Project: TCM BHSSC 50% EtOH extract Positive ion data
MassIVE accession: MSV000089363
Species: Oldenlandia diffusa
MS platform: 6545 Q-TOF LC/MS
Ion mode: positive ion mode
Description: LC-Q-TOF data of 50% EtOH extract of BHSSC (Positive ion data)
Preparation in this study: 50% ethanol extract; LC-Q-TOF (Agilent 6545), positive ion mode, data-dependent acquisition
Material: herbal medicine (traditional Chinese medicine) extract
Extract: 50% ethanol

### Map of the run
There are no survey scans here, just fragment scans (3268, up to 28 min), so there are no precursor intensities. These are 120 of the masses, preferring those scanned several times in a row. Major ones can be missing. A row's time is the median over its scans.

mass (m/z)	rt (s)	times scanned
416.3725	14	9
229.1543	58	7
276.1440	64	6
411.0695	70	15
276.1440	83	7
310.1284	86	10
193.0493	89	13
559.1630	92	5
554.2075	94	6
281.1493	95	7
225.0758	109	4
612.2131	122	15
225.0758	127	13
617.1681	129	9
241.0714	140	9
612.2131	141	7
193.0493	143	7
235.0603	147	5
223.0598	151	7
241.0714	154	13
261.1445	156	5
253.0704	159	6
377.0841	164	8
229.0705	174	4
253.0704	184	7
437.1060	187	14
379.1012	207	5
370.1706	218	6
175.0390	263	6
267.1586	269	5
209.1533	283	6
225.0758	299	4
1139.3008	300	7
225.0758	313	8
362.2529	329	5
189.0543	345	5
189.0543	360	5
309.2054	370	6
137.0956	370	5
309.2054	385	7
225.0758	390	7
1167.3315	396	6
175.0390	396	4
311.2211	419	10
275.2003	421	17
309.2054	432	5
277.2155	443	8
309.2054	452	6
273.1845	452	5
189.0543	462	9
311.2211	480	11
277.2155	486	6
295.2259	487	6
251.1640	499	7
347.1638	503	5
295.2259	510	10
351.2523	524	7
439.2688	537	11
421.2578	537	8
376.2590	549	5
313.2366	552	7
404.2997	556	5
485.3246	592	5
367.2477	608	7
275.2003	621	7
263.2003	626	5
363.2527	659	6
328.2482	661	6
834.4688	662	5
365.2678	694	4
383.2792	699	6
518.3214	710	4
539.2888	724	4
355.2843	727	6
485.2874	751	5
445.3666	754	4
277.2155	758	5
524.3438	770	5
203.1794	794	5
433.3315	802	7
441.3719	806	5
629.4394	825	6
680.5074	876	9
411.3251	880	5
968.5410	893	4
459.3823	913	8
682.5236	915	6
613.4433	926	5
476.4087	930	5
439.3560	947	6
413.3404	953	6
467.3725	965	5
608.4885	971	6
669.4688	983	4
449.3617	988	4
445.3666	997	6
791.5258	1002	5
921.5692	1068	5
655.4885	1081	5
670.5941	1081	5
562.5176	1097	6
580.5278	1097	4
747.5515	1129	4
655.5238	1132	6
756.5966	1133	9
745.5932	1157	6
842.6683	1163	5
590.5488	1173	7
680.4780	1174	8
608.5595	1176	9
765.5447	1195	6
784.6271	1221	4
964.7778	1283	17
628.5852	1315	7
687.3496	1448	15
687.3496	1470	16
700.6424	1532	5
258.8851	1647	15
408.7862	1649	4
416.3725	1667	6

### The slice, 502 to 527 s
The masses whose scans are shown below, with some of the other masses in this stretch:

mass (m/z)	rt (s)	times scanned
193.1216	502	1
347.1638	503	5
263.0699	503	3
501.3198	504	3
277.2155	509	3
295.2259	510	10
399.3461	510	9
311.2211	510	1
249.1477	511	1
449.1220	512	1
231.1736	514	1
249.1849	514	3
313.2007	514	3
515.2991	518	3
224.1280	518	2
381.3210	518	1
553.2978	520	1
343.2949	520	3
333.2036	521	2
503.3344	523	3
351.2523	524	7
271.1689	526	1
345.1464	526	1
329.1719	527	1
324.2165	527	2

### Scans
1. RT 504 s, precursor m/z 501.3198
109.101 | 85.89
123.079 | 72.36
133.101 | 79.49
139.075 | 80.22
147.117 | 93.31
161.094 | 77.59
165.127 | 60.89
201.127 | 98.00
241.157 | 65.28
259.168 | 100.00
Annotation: Composition C30H45O6+; not identified further. (p = 0.99).
Peaks:
- m/z 259.168 C17H23O2+
- m/z 241.157 C17H21O+
- m/z 201.127 C14H17O+
- m/z 165.127 C11H17O+
- m/z 161.094 C11H13O+
- m/z 139.075 C8H11O2+
- m/z 109.101 C8H13+

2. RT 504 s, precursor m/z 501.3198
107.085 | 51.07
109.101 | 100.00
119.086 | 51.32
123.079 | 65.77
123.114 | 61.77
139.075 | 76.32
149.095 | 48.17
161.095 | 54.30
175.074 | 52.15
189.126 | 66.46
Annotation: Composition C30H45O6+; not identified further. (p = 0.99).
Peaks:
- m/z 189.126 C13H17O+
- m/z 175.074 C11H11O2+
- m/z 161.095 C11H13O+
- m/z 149.095 C10H13O+
- m/z 139.075 C8H11O2+
- m/z 123.079 C8H11O+
- m/z 109.101 C8H13+
- m/z 107.085 C8H11+

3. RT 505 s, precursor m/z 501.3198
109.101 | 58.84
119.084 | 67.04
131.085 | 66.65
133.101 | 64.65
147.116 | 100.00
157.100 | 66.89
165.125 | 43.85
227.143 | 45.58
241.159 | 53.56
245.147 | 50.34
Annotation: Composition C30H45O6+; not identified further. (p = 0.99).
Peaks:
- m/z 157.100 C12H13+
- m/z 147.116 C11H15+
- m/z 131.085 C10H11+
- m/z 119.084 C9H11+
- m/z 109.101 C8H13+

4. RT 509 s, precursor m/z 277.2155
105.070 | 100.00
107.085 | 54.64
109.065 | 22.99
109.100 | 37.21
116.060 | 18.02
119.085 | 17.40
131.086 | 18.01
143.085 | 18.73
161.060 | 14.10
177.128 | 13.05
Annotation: Composition C18H29O2+; not identified further. (p = 1.00). Likely class: Prenol lipids.
Peaks:
- m/z 143.085 C11H11+
- m/z 131.086 C10H11+
- m/z 119.085 C9H11+
- m/z 109.100 C8H13+
- m/z 109.065 C7H9O+
- m/z 107.085 C8H11+
- m/z 105.070 C8H9+

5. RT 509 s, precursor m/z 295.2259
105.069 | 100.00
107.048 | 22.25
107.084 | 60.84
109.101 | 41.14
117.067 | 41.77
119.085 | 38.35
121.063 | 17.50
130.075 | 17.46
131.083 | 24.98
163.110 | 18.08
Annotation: Composition C18H31O3+; not identified further. (p = 0.97).
Peaks:
- m/z 163.110 C11H15O+
- m/z 119.085 C9H11+
- m/z 109.101 C8H13+
- m/z 107.084 C8H11+
- m/z 107.048 C7H7O+
- m/z 105.069 C8H9+

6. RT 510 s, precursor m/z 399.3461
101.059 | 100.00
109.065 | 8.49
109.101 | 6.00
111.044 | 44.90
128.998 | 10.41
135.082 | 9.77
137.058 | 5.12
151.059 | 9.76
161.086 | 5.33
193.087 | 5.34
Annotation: Likely formula C24H46O4 ([M+H]+, ion C24H47O4+). (p = 0.80). Likely class: Fatty Acyls.
Peaks:
- m/z 137.058 C8H9O2+
- m/z 111.044 C6H7O2+
- m/z 109.101 C8H13+
- m/z 109.065 C7H9O+
- m/z 101.059 C5H9O2+
Chance of each structure for C24H46O4 [M+H]+:
- bis(7-methyloctyl) hexanedioate, CC(C)CCCCCCOC(=O)CCCCC(=O)OCCCCCCC(C)C: 0.15
- 6-octadecoxy-6-oxohexanoic acid, CCCCCCCCCCCCCCCCCCOC(=O)CCCCC(=O)O: 0.07
- 6-(16-methylheptadecoxy)-6-oxohexanoic acid, CC(C)CCCCCCCCCCCCCCCOC(=O)CCCCC(=O)O: 0.06
- dinonyl hexanedioate, CCCCCCCCCOC(=O)CCCCC(=O)OCCCCCCCCC: 0.05
- none of these: 0.67

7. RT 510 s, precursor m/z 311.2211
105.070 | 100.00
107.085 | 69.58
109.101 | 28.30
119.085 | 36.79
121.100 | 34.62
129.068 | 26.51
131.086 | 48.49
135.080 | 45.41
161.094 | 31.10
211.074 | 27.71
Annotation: Low-mass fragments fit 135.080 C9H11O+, 119.085 C9H11+, 109.101 C8H13+, 107.085 C8H11+, 105.070 C8H9+.

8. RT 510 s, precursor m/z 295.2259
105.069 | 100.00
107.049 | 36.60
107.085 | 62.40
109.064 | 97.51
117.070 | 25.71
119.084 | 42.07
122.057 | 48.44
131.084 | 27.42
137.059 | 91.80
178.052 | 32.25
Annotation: Composition C18H31O3+; not identified further. (p = 0.98).
Peaks:
- m/z 137.059 C8H9O2+
- m/z 119.084 C9H11+
- m/z 117.070 C9H9+
- m/z 109.064 C7H9O+
- m/z 107.085 C8H11+
- m/z 107.049 C7H7O+
- m/z 105.069 C8H9+

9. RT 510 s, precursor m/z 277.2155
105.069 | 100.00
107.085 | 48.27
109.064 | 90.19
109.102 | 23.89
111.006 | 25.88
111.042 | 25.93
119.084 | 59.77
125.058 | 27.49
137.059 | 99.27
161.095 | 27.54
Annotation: Composition C18H29O2+; not identified further. (p = 0.99).
Peaks:
- m/z 161.095 C11H13O+
- m/z 137.059 C8H9O2+
- m/z 119.084 C9H11+
- m/z 109.102 C8H13+
- m/z 109.064 C7H9O+
- m/z 107.085 C8H11+
- m/z 105.069 C8H9+
Chance of each structure for C18H28O2 [M+H]+:
- Bolandiol, CC12CCC3C4CCC(O)C=C4CCC3C1CCC2O: 0.06
- 19-Nor-5-androstenediol, CC12CCC3C4CCC(O)CC4=CCC3C1CCC2O: 0.05
- none of these: 0.89

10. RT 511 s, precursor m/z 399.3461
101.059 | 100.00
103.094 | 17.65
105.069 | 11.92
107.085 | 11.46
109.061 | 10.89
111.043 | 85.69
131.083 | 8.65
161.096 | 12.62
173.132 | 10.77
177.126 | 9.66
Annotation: Likely formula C24H46O4 ([M+H]+, ion C24H47O4+). (p = 0.78). Likely class: Fatty Acyls.
Peaks:
- m/z 177.126 C12H17O+
- m/z 173.132 C13H17+
- m/z 161.096 C11H13O+
- m/z 111.043 C6H7O2+
- m/z 107.085 C8H11+
- m/z 105.069 C8H9+
- m/z 101.059 C5H9O2+
Chance of each structure for C24H46O4 [M+H]+:
- bis(7-methyloctyl) hexanedioate, CC(C)CCCCCCOC(=O)CCCCC(=O)OCCCCCCC(C)C: 0.13
- 6-octadecoxy-6-oxohexanoic acid, CCCCCCCCCCCCCCCCCCOC(=O)CCCCC(=O)O: 0.04
- dinonyl hexanedioate, CCCCCCCCCOC(=O)CCCCC(=O)OCCCCCCCCC: 0.04
- none of these: 0.79

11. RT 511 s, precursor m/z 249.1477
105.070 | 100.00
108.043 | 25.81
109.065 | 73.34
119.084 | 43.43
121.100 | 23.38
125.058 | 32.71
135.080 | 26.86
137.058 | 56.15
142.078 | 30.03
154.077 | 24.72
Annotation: Composition C15H21O3+; not identified further. (p = 0.99).
Peaks:
- m/z 154.077 C12H10+•
- m/z 142.078 C11H10+•
- m/z 137.058 C8H9O2+
- m/z 135.080 C9H11O+
- m/z 119.084 C9H11+
- m/z 105.070 C8H9+

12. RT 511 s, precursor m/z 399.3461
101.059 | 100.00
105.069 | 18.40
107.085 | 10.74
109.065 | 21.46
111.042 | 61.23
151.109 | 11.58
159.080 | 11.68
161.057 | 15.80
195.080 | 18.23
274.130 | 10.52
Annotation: Likely formula C24H46O4 ([M+H]+, ion C24H47O4+).

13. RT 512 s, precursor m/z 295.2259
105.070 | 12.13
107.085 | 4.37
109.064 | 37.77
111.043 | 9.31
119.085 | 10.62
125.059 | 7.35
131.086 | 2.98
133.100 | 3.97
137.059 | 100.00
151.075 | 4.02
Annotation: Likely formula C18H30O3 ([M+H]+, ion C18H31O3+). (p = 0.88).
Peaks:
- m/z 151.075 C9H11O2+
- m/z 137.059 C8H9O2+
- m/z 125.059 C7H9O2+
- m/z 119.085 C9H11+
- m/z 111.043 C6H7O2+
- m/z 109.064 C7H9O+
- m/z 107.085 C8H11+
- m/z 105.070 C8H9+

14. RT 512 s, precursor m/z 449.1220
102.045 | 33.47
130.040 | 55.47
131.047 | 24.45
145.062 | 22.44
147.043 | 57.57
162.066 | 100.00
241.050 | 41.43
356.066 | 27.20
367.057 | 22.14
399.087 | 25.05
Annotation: Low-mass fragments fit 130.040 C7H4N3+.

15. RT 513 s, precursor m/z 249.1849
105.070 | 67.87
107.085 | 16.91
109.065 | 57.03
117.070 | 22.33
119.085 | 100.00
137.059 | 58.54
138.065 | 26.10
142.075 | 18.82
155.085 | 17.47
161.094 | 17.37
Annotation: Composition C16H25O2+; not identified further. (p = 1.00).
Peaks:
- m/z 137.059 C8H9O2+
- m/z 119.085 C9H11+
- m/z 117.070 C9H9+
- m/z 109.065 C7H9O+
- m/z 107.085 C8H11+
- m/z 105.070 C8H9+

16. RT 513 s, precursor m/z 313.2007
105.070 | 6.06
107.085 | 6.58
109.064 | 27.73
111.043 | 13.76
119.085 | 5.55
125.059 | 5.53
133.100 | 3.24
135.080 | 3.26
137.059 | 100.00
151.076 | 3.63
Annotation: Tentative composition C17H29O5+. Another ion of the same compound would help confirm this. (p = 0.73).
Peaks:
- m/z 137.059 C8H9O2+
- m/z 125.059 C7H9O2+
- m/z 119.085 C9H11+
- m/z 111.043 C6H7O2+
- m/z 109.064 C7H9O+
- m/z 107.085 C8H11+
- m/z 105.070 C8H9+

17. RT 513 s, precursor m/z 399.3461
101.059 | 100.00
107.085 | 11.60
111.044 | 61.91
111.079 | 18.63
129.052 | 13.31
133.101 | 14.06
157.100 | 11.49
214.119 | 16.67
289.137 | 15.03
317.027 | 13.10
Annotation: Likely formula C24H46O4 ([M+H]+, ion C24H47O4+). (p = 0.79). Likely class: Fatty Acyls.
Peaks:
- m/z 157.100 C12H13+
- m/z 111.079 C7H11O+
- m/z 111.044 C6H7O2+
- m/z 107.085 C8H11+
- m/z 101.059 C5H9O2+
Chance of each structure for C24H46O4 [M+H]+:
- bis(7-methyloctyl) hexanedioate, CC(C)CCCCCCOC(=O)CCCCC(=O)OCCCCCCC(C)C: 0.08
- 6-octadecoxy-6-oxohexanoic acid, CCCCCCCCCCCCCCCCCCOC(=O)CCCCC(=O)O: 0.04
- none of these: 0.88

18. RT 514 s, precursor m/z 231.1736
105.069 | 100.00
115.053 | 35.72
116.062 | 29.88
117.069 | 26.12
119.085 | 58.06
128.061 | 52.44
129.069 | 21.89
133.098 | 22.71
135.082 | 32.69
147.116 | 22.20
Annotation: Composition C16H23O+; not identified further. (p = 0.98).
Peaks:
- m/z 147.116 C11H15+ (loss of C5H8O)
- m/z 129.069 C10H9+
- m/z 128.061 C10H8+•
- m/z 119.085 C9H11+
- m/z 117.069 C9H9+
- m/z 116.062 C9H8+•
- m/z 115.053 C9H7+
- m/z 105.069 C8H9+

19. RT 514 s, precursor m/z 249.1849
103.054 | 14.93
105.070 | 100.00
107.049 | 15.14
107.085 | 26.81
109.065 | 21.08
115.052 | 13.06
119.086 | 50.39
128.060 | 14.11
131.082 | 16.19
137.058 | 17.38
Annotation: Composition C16H25O2+; not identified further. (p = 1.00).
Peaks:
- m/z 137.058 C8H9O2+
- m/z 119.086 C9H11+
- m/z 109.065 C7H9O+
- m/z 107.085 C8H11+
- m/z 107.049 C7H7O+
- m/z 105.070 C8H9+
- m/z 103.054 C8H7+

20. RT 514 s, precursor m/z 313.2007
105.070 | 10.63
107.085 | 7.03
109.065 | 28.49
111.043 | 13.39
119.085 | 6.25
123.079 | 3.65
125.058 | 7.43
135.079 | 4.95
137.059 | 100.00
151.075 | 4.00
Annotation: Tentative composition C17H29O5+. Another ion of the same compound would help confirm this. (p = 0.89).
Peaks:
- m/z 151.075 C9H11O2+
- m/z 137.059 C8H9O2+
- m/z 135.079 C9H11O+
- m/z 125.058 C7H9O2+
- m/z 119.085 C9H11+
- m/z 111.043 C6H7O2+
- m/z 109.065 C7H9O+
- m/z 107.085 C8H11+
- m/z 105.070 C8H9+

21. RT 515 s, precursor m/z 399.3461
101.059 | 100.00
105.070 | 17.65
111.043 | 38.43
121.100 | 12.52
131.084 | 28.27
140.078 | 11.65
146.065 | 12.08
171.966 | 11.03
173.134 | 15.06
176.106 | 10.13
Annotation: Likely formula C24H46O4 ([M+H]+, ion C24H47O4+). (p = 0.79). Likely class: Fatty Acyls.
Peaks:
- m/z 111.043 C6H7O2+
- m/z 101.059 C5H9O2+
Chance of each structure for C24H46O4 [M+H]+:
- bis(7-methyloctyl) hexanedioate, CC(C)CCCCCCOC(=O)CCCCC(=O)OCCCCCCC(C)C: 0.07
- 6-octadecoxy-6-oxohexanoic acid, CCCCCCCCCCCCCCCCCCOC(=O)CCCCC(=O)O: 0.05
- none of these: 0.88

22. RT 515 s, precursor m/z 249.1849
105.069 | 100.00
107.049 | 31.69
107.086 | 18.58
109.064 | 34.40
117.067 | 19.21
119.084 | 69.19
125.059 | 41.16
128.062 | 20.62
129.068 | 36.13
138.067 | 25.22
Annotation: Composition C16H25O2+; not identified further. (p = 1.00).
Peaks:
- m/z 138.067 C8H10O2+•
- m/z 129.068 C10H9+
- m/z 128.062 C10H8+•
- m/z 125.059 C7H9O2+
- m/z 119.084 C9H11+
- m/z 109.064 C7H9O+
- m/z 107.086 C8H11+
- m/z 107.049 C7H7O+
- m/z 105.069 C8H9+

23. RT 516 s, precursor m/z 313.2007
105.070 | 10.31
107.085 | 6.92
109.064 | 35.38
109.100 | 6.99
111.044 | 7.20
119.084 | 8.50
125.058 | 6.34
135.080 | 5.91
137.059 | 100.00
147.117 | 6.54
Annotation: Composition C17H29O5+; not identified further. Another ion of the same compound would help confirm this. (p = 0.92).
Peaks:
- m/z 137.059 C8H9O2+
- m/z 135.080 C9H11O+
- m/z 119.084 C9H11+
- m/z 111.044 C6H7O2+
- m/z 109.100 C8H13+
- m/z 109.064 C7H9O+
- m/z 107.085 C8H11+
- m/z 105.070 C8H9+

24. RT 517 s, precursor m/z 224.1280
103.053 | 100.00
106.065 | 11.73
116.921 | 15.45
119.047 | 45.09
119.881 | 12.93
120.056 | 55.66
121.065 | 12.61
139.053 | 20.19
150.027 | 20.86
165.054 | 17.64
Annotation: Losses from the precursor: C3H9N to 165.054. Low-mass fragments fit 106.065 C7H8N+, 103.053 C8H7+.

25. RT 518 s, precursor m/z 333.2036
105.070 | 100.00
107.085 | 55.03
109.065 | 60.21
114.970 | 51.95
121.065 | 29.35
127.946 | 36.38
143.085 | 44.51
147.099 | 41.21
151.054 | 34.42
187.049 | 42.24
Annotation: Low-mass fragments fit 109.065 C7H9O+, 107.085 C8H11+, 105.070 C8H9+.

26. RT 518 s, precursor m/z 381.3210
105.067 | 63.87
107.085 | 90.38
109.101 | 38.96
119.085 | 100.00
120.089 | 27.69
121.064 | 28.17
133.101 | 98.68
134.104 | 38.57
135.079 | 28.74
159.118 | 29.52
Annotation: Low-mass fragments fit 121.064 C8H9O+, 119.085 C9H11+, 109.101 C8H13+, 107.085 C8H11+. Tentative formulas, best first: C21H41N4O2+ 0.20.

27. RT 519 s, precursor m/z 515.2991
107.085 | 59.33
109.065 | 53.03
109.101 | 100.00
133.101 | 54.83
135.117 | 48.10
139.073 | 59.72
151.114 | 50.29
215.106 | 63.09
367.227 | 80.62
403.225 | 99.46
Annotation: Composition C30H43O7+; not identified further. (p = 0.91).
Peaks:
- m/z 403.225 C27H31O3+
- m/z 215.106 C14H15O2+
- m/z 135.117 C10H15+
- m/z 109.101 C8H13+
- m/z 109.065 C7H9O+
- m/z 107.085 C8H11+

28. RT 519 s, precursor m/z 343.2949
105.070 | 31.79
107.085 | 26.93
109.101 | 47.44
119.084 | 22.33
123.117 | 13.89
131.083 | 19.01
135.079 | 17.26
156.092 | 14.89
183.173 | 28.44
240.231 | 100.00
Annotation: Tentative composition C19H39N2O3+. (p = 0.85).
Peaks:
- m/z 240.231 C15H30NO+
- m/z 183.173 C12H23O+
- m/z 156.092 C12H12+•
- m/z 135.079 C9H11O+
- m/z 123.117 C9H15+
- m/z 119.084 C9H11+
- m/z 109.101 C8H13+
- m/z 107.085 C8H11+
- m/z 105.070 C8H9+

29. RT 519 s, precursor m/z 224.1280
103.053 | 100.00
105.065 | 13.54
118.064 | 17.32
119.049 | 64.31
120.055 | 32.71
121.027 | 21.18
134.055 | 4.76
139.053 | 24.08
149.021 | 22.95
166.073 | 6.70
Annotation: No annotation.

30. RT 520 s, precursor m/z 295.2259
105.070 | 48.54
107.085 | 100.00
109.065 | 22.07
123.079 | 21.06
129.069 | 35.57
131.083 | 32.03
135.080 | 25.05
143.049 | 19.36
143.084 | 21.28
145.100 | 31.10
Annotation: Composition C18H31O3+; not identified further. (p = 0.96).
Peaks:
- m/z 145.100 C11H13+
- m/z 143.084 C11H11+
- m/z 135.080 C9H11O+
- m/z 129.069 C10H9+
- m/z 109.065 C7H9O+
- m/z 107.085 C8H11+
- m/z 105.070 C8H9+

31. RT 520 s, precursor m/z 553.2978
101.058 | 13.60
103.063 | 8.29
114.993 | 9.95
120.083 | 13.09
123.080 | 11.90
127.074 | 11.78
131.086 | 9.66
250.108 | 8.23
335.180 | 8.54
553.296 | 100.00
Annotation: Low-mass fragments fit 127.074 C7H11O2+, 123.080 C8H11O+.

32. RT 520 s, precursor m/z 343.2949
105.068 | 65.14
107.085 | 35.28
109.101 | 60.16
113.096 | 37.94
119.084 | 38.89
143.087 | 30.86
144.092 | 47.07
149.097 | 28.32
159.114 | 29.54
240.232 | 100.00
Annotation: Tentative composition C19H39N2O3+.

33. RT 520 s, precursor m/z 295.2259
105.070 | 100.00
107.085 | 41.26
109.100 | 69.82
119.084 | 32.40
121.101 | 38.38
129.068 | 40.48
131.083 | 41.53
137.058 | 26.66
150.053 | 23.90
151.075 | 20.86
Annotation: Composition C18H31O3+; not identified further. (p = 0.98).
Peaks:
- m/z 151.075 C9H11O2+
- m/z 137.058 C8H9O2+
- m/z 119.084 C9H11+
- m/z 109.100 C8H13+
- m/z 107.085 C8H11+
- m/z 105.070 C8H9+

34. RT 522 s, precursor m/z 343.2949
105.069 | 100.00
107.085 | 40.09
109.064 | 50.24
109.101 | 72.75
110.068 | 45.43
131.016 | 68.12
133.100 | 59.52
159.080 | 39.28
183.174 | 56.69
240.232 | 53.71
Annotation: Tentative composition C19H39N2O3+.

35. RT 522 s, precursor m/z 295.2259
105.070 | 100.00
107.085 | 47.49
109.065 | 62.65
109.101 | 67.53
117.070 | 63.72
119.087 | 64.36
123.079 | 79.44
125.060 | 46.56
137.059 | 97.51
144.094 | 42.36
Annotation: Composition C18H31O3+; not identified further. (p = 0.95).
Peaks:
- m/z 137.059 C8H9O2+
- m/z 125.060 C7H9O2+
- m/z 117.070 C9H9+
- m/z 109.101 C8H13+
- m/z 109.065 C7H9O+
- m/z 107.085 C8H11+
- m/z 105.070 C8H9+

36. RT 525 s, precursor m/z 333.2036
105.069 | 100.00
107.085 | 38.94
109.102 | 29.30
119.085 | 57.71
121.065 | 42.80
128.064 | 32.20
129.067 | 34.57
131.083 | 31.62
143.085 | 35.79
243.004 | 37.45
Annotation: Low-mass fragments fit 143.085 C11H11+, 119.085 C9H11+, 107.085 C8H11+, 105.069 C8H9+.

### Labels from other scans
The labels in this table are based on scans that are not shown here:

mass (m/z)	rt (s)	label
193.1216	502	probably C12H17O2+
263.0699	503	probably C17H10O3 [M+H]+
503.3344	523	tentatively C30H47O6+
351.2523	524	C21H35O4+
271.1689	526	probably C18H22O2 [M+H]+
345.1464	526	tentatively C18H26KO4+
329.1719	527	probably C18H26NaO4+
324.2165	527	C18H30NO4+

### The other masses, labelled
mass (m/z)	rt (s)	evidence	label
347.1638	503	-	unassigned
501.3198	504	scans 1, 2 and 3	C30H45O6+
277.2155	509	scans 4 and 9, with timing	probably [M+H-H2O]+ of the molecule that gives 295.2259 (C18H30O3)
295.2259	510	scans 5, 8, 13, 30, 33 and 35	probably C18H30O3 [M+H]+
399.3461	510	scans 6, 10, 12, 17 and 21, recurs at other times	probably C24H46O4 [M+H]+ (perhaps background, or a peak's tail)
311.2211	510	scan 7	unassigned
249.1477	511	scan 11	C15H21O3+
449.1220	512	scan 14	unassigned
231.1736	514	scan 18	C16H23O+
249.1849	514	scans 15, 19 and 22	C16H25O2+
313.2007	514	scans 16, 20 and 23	tentatively C17H29O5+
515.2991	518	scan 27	C30H43O7+
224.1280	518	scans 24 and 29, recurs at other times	unassigned (perhaps background, or a peak's tail)
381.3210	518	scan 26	unassigned
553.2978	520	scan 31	unassigned
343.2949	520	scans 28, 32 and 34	tentatively C19H39N2O3+
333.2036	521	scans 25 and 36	unassigned

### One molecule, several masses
- At 510 s, 2 masses probably come from one molecule, C18H30O3: 295.2259 [M+H]+ and 277.2155 [M+H-H2O]+.